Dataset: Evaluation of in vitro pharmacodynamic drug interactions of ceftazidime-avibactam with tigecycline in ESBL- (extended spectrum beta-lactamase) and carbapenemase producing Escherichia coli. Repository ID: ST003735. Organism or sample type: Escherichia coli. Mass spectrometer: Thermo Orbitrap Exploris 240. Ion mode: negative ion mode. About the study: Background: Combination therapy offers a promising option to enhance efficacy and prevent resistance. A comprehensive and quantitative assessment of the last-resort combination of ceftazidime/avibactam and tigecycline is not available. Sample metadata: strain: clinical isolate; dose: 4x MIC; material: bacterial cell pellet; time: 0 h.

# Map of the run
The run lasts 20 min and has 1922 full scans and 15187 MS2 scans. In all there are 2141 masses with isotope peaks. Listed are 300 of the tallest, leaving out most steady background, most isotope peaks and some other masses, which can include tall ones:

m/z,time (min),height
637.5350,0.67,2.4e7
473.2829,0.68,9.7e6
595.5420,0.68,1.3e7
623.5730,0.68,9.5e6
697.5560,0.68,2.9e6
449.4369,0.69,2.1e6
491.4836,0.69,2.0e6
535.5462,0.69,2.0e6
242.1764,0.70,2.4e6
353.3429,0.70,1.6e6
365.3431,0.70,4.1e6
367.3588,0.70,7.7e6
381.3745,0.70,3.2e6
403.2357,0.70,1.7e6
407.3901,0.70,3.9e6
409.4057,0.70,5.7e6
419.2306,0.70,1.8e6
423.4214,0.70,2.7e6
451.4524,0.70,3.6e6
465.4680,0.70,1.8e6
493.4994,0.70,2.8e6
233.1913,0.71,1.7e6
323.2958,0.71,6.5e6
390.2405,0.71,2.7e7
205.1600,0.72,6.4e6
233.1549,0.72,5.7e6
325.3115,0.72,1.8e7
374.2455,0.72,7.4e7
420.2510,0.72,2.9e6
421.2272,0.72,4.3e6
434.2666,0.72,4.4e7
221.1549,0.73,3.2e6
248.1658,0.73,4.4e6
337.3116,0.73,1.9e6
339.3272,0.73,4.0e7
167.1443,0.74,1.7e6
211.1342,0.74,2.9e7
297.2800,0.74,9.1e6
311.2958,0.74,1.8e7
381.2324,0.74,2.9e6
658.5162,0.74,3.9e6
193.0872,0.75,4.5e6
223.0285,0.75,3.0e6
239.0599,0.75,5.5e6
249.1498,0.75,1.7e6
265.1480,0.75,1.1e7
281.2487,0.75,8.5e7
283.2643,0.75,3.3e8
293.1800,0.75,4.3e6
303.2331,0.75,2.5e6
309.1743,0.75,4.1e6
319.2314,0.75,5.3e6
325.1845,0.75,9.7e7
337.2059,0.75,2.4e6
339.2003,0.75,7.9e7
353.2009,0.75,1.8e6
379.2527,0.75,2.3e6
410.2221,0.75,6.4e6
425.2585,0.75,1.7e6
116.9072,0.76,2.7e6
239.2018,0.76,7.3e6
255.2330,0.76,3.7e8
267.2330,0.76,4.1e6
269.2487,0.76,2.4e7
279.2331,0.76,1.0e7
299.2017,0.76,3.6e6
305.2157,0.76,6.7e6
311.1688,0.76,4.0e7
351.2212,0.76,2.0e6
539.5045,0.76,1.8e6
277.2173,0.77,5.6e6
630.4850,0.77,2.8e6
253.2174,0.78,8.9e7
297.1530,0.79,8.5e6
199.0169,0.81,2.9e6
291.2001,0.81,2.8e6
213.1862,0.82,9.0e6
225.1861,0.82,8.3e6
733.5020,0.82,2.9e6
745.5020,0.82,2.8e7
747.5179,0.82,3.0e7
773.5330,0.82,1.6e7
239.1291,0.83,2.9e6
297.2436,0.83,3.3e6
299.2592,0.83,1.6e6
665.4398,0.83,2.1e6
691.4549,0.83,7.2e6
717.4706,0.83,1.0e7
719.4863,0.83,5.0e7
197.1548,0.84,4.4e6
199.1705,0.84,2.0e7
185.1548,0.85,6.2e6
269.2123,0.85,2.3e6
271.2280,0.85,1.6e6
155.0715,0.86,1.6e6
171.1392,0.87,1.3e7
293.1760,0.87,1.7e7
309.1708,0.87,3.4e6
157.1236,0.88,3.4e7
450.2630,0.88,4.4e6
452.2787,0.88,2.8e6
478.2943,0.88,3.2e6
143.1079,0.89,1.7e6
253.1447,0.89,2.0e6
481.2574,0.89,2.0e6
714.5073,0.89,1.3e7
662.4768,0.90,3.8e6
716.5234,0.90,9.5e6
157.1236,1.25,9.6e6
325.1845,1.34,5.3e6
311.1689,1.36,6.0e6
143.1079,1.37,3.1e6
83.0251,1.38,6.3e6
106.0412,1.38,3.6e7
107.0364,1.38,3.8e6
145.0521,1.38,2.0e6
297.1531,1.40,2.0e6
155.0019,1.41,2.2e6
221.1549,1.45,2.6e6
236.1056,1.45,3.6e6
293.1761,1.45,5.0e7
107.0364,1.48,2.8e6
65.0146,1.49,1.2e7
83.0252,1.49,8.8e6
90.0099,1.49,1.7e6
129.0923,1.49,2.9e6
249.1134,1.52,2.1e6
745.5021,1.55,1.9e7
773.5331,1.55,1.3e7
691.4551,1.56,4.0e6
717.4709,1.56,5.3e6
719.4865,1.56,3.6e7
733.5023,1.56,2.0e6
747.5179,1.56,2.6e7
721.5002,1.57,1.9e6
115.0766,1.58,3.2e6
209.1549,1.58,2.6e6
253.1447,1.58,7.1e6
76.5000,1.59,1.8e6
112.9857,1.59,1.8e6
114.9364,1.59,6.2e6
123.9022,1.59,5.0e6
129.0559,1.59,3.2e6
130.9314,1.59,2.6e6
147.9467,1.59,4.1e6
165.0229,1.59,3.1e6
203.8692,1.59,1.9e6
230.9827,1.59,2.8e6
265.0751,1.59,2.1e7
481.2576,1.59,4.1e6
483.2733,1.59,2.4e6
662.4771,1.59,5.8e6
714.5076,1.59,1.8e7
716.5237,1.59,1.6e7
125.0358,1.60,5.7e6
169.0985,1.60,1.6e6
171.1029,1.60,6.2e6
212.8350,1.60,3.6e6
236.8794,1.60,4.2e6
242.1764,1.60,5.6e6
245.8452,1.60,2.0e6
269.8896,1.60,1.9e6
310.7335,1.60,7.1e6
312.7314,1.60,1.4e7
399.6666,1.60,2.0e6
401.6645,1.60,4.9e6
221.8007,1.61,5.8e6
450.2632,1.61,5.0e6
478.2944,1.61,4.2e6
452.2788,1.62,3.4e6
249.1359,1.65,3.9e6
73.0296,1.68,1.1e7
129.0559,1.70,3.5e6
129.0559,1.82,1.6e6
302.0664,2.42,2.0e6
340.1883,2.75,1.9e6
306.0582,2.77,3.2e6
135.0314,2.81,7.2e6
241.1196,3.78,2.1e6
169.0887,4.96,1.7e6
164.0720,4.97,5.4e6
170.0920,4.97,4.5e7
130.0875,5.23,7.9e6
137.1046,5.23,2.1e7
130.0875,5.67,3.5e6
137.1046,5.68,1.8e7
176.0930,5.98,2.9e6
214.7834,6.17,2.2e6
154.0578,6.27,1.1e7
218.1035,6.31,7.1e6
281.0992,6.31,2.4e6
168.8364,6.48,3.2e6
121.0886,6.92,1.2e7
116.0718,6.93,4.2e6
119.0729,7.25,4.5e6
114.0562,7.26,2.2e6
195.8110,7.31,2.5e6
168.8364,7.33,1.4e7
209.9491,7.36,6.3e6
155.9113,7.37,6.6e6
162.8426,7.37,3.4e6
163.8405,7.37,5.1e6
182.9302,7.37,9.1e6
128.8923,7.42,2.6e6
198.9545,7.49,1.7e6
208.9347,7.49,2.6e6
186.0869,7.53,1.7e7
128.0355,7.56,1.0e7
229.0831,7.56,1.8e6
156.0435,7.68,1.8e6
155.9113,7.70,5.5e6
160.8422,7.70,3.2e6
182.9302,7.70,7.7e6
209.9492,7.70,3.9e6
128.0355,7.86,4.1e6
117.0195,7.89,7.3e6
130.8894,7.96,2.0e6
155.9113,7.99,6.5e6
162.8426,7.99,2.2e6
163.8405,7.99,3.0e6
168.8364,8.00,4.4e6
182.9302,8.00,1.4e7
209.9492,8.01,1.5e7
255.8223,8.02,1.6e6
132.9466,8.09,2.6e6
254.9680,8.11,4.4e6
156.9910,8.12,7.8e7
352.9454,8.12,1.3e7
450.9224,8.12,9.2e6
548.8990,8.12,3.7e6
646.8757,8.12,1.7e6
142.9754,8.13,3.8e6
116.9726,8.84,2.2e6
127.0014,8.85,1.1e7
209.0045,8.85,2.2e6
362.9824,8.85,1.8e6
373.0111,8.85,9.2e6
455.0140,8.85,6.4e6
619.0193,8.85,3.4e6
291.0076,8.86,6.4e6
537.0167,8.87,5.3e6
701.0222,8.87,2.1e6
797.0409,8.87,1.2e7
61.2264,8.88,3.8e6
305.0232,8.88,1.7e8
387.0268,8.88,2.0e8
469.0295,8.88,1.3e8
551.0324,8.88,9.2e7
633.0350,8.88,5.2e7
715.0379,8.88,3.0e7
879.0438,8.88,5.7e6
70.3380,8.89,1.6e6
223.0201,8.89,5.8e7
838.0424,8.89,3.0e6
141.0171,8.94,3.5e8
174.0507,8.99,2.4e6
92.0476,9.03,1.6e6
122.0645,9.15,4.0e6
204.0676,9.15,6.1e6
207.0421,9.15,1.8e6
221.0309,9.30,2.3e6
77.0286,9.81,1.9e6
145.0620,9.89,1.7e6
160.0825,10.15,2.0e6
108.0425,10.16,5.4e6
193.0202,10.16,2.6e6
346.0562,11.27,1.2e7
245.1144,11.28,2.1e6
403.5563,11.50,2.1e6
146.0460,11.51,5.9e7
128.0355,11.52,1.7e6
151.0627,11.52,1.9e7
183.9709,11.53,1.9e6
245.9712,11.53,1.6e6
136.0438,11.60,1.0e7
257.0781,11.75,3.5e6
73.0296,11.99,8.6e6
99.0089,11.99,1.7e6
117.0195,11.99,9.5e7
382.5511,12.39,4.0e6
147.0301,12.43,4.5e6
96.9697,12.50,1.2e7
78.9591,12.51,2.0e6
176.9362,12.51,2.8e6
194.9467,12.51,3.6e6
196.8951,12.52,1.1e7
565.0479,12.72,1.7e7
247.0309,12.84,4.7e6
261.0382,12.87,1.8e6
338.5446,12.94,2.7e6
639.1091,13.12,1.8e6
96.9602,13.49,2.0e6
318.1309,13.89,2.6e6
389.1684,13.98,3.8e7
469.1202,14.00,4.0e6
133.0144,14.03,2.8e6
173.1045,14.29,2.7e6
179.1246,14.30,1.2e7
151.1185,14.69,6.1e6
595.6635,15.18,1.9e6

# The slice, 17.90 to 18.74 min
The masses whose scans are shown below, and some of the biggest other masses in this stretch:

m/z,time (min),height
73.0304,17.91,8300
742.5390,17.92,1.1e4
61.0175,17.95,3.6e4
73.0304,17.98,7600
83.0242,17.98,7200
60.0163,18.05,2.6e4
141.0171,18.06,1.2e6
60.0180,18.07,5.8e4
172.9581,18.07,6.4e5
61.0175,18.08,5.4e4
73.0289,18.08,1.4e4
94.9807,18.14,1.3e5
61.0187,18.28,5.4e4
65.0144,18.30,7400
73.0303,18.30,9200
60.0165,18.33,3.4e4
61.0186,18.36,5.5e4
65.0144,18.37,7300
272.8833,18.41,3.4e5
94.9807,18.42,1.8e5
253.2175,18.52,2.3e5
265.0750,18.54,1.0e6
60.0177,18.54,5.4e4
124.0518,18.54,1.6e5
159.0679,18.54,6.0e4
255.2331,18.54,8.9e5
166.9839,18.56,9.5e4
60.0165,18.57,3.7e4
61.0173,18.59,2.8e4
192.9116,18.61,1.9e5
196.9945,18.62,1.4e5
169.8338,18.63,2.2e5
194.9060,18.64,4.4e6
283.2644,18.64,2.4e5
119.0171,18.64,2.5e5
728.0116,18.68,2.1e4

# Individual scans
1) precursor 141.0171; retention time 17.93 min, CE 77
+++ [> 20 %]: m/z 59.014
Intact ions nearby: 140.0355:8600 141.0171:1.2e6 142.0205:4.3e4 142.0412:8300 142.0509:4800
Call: Ion formula probably C4H6NaO4-. This ion alone may not settle the call.
Peak formulas, by exact mass: 59.014 = C2H3O2-

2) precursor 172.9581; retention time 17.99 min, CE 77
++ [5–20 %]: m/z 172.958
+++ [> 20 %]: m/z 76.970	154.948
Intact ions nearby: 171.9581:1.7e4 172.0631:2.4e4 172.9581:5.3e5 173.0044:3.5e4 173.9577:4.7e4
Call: Ion formula probably C2H5O5S2-. A better scan would help confirm this.
Peak formulas, by exact mass: 76.970 = CHO2S- | 154.948 = C2H3O4S2- | 172.958 = precursor

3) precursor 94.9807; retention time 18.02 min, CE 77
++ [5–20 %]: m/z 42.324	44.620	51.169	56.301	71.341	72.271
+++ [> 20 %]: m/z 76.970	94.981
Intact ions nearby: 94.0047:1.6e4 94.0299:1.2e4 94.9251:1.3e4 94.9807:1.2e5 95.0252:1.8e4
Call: Composition CH3O3S-; not identified further. A better scan would help confirm this.
Peak formulas, by exact mass: 76.970 = CHO2S- | 94.981 = precursor
Candidates for CH4O3S [M-H]-, with the chance of each: 0.26 Methanesulfonic acid, CS(=O)(=O)O | 0.06 C=S(=O)(O)O | 0.03 hydroxymethanesulfinic acid, O=S(O)CO | 0.65 other

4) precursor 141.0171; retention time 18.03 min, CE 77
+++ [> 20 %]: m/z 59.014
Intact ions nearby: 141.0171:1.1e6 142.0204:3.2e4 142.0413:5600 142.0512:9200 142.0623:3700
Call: Ion formula probably C4H6NaO4-. This ion alone may not settle the call.
Peak formulas, by exact mass: 59.014 = C2H3O2-

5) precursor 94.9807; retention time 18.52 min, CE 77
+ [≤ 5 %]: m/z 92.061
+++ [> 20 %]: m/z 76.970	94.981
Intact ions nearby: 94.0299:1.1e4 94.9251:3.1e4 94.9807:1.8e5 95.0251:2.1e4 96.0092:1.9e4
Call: Composition CH3O3S-; not identified further. A better scan would help confirm this.
Peak formulas, by exact mass: 76.970 = CHO2S- | 94.981 = precursor
Candidates for CH4O3S [M-H]-, with the chance of each: 0.23 Methanesulfonic acid, CS(=O)(=O)O | 0.03 C=S(=O)(O)O | 0.74 other

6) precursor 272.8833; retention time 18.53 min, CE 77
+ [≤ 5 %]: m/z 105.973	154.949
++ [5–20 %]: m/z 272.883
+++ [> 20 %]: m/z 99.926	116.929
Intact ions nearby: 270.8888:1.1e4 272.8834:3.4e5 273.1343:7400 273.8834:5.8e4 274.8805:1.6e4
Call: Reads as inorganic or metal-containing ion.

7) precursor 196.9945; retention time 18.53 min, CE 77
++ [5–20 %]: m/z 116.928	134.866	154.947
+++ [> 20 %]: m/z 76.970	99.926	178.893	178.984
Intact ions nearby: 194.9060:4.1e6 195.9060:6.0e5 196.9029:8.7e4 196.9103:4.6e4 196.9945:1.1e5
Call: Reads as inorganic or metal-containing ion. The spectrum may be mixed.

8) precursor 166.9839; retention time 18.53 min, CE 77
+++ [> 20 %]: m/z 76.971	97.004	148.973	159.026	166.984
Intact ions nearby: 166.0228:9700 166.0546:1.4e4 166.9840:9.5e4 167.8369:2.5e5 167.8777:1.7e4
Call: Ion formula probably C4H7O3S2-. A better scan would help confirm this.
Peak formulas, by exact mass: 76.971 = CHO2S- | 148.973 = C4H5O2S2- | 166.984 = precursor

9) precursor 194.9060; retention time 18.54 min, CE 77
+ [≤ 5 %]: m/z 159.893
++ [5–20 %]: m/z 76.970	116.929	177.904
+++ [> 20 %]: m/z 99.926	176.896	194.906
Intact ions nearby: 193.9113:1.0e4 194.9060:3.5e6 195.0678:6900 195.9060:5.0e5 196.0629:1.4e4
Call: Reads as inorganic or metal-containing ion.

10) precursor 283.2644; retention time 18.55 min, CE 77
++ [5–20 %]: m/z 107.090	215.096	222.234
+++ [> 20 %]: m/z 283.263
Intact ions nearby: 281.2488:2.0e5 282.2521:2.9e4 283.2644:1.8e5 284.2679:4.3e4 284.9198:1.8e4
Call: Ion formula probably C18H35O2-.

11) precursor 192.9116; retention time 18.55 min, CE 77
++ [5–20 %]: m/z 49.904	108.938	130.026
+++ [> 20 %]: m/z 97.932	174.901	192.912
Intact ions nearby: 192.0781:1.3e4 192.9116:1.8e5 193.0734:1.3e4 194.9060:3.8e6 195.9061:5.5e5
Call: Reads as inorganic or metal-containing ion.

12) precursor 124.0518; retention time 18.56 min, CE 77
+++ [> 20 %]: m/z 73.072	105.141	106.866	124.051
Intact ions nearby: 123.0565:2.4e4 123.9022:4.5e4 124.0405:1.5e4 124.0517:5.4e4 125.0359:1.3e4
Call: Composition C5H6N3O-; not identified further. A better scan would help confirm this. The spectrum may be mixed.

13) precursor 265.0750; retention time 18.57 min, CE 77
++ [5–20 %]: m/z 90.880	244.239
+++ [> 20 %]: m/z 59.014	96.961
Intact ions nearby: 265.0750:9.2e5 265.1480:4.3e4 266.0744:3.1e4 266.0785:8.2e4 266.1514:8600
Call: Ion formula probably C10H17O6S-.
Peak formulas, by exact mass: 59.014 = C2H3O2- | 96.961 = HO4S-

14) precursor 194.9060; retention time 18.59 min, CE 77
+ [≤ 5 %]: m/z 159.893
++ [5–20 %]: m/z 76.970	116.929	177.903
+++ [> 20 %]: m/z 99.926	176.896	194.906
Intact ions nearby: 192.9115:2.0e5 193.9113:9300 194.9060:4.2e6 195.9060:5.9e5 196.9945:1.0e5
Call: Reads as inorganic or metal-containing ion.

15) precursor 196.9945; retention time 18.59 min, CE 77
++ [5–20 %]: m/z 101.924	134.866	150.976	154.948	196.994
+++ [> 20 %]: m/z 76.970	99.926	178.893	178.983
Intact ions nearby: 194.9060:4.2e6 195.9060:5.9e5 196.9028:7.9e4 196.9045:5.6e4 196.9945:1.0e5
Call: Reads as inorganic or metal-containing ion. The spectrum may be mixed.

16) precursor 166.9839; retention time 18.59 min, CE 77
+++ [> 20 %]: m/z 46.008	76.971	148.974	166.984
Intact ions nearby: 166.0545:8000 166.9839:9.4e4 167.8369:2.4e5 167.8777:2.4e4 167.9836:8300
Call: Ion formula probably C4H7O3S2-. A better scan would help confirm this.
Peak formulas, by exact mass: 76.971 = CHO2S- | 148.974 = C4H5O2S2- | 166.984 = precursor

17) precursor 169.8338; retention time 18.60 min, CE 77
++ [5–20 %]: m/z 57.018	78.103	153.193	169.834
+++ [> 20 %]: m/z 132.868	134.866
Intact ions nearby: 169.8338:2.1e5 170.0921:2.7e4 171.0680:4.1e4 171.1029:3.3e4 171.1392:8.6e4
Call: Reads as inorganic or metal-containing ion.

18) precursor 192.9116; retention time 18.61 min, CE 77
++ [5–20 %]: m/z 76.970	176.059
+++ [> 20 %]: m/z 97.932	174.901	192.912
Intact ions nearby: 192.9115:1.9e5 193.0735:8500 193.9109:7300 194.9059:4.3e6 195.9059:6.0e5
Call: Reads as inorganic or metal-containing ion. A better scan would help confirm this.

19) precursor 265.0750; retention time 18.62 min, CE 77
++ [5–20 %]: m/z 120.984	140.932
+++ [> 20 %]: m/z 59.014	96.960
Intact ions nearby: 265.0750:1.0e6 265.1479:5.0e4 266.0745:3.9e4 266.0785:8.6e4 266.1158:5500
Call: Likely formula C10H18O6S ([M-H]-, ion C10H17O6S-). A better scan would help confirm this.
Peak formulas, by exact mass: 59.014 = C2H3O2- | 96.960 = HO4S-

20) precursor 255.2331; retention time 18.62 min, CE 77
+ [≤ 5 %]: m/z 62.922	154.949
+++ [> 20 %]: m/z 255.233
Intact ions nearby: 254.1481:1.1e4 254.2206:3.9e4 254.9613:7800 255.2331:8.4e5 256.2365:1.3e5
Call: Composition C16H31O2-; not identified further. A better scan would help confirm this.

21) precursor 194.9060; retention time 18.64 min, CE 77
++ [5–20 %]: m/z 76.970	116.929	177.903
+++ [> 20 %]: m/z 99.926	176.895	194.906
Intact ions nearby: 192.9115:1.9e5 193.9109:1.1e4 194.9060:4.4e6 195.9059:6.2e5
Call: Reads as inorganic or metal-containing ion.

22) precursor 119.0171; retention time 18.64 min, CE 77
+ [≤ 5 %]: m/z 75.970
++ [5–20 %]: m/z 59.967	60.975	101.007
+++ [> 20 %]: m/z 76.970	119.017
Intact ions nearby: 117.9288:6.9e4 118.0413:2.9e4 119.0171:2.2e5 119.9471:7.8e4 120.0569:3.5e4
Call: Ion formula probably C4H7O2S-. Likely class: Sulfonyls.
Peak formulas, by exact mass: 60.975 = CHOS- | 76.970 = CHO2S- | 101.007 = C4H5OS- | 119.017 = precursor

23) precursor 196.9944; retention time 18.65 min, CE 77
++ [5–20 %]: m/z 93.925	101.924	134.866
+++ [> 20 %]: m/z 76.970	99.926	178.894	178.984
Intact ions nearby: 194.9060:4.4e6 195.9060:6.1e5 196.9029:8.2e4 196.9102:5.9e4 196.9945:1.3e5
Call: Reads as inorganic or metal-containing ion. The spectrum may be mixed.

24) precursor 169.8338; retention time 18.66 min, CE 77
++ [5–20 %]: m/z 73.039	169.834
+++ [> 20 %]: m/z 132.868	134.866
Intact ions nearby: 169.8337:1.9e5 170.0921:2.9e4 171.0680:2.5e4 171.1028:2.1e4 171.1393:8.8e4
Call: Reads as inorganic or metal-containing ion. A better scan would help confirm this.

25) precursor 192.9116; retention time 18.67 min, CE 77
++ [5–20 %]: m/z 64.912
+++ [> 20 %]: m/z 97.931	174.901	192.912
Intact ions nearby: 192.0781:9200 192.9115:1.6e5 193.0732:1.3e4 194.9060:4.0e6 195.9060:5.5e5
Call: Reads as inorganic or metal-containing ion. A better scan would help confirm this.

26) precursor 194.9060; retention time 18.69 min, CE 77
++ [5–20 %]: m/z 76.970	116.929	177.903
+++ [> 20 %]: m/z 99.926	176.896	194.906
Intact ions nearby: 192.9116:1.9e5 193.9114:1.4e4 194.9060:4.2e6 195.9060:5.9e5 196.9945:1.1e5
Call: Reads as inorganic or metal-containing ion.

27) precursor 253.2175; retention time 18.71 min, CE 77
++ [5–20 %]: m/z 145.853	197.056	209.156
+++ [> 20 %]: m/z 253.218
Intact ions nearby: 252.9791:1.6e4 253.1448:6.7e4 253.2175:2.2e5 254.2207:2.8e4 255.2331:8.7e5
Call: Likely formula C16H30O2 ([M-H]-, ion C16H29O2-).

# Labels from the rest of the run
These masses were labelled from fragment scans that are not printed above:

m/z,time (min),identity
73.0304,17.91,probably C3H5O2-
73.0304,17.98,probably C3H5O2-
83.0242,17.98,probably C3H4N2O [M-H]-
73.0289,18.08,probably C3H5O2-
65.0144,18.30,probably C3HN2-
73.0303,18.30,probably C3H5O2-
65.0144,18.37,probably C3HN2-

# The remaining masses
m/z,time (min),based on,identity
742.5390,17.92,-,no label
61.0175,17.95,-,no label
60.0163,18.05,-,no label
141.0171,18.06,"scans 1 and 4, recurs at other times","tentatively C4H6NaO4- (perhaps background, or a peak's tail)"
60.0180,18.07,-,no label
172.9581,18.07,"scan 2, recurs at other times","tentatively C2H5O5S2- (perhaps background, or a peak's tail)"
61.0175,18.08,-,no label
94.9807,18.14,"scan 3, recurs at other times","probably CH3O3S- (perhaps background, or a peak's tail)"
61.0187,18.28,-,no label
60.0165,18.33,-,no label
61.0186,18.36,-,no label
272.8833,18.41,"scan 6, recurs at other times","probably an inorganic or metal-containing ion (perhaps background, or a peak's tail)"
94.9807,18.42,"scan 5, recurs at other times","probably CH3O3S- (perhaps background, or a peak's tail)"
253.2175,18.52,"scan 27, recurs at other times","probably C16H30O2 [M-H]- (perhaps background, or a peak's tail)"
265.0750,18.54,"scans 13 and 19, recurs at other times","probably C10H18O6S [M-H]- (perhaps background, or a peak's tail)"
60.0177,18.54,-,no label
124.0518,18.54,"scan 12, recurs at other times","probably C5H6N3O- (the spectrum may be mixed) (perhaps background, or a peak's tail)"
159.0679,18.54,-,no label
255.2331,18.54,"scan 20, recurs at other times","probably C16H31O2- (perhaps background, or a peak's tail)"
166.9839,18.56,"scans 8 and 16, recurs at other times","tentatively C4H7O3S2- (perhaps background, or a peak's tail)"
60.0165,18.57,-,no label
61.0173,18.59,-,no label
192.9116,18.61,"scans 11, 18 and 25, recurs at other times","probably an inorganic or metal-containing ion (perhaps background, or a peak's tail)"
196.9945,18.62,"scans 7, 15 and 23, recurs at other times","probably an inorganic or metal-containing ion (perhaps background, or a peak's tail)"
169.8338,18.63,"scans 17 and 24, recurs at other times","probably an inorganic or metal-containing ion (perhaps background, or a peak's tail)"
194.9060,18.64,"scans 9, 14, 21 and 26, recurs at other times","probably an inorganic or metal-containing ion (perhaps background, or a peak's tail)"
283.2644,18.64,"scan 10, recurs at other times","tentatively C18H35O2- (perhaps background, or a peak's tail)"
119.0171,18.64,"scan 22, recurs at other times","tentatively C4H7O2S- (perhaps background, or a peak's tail)"
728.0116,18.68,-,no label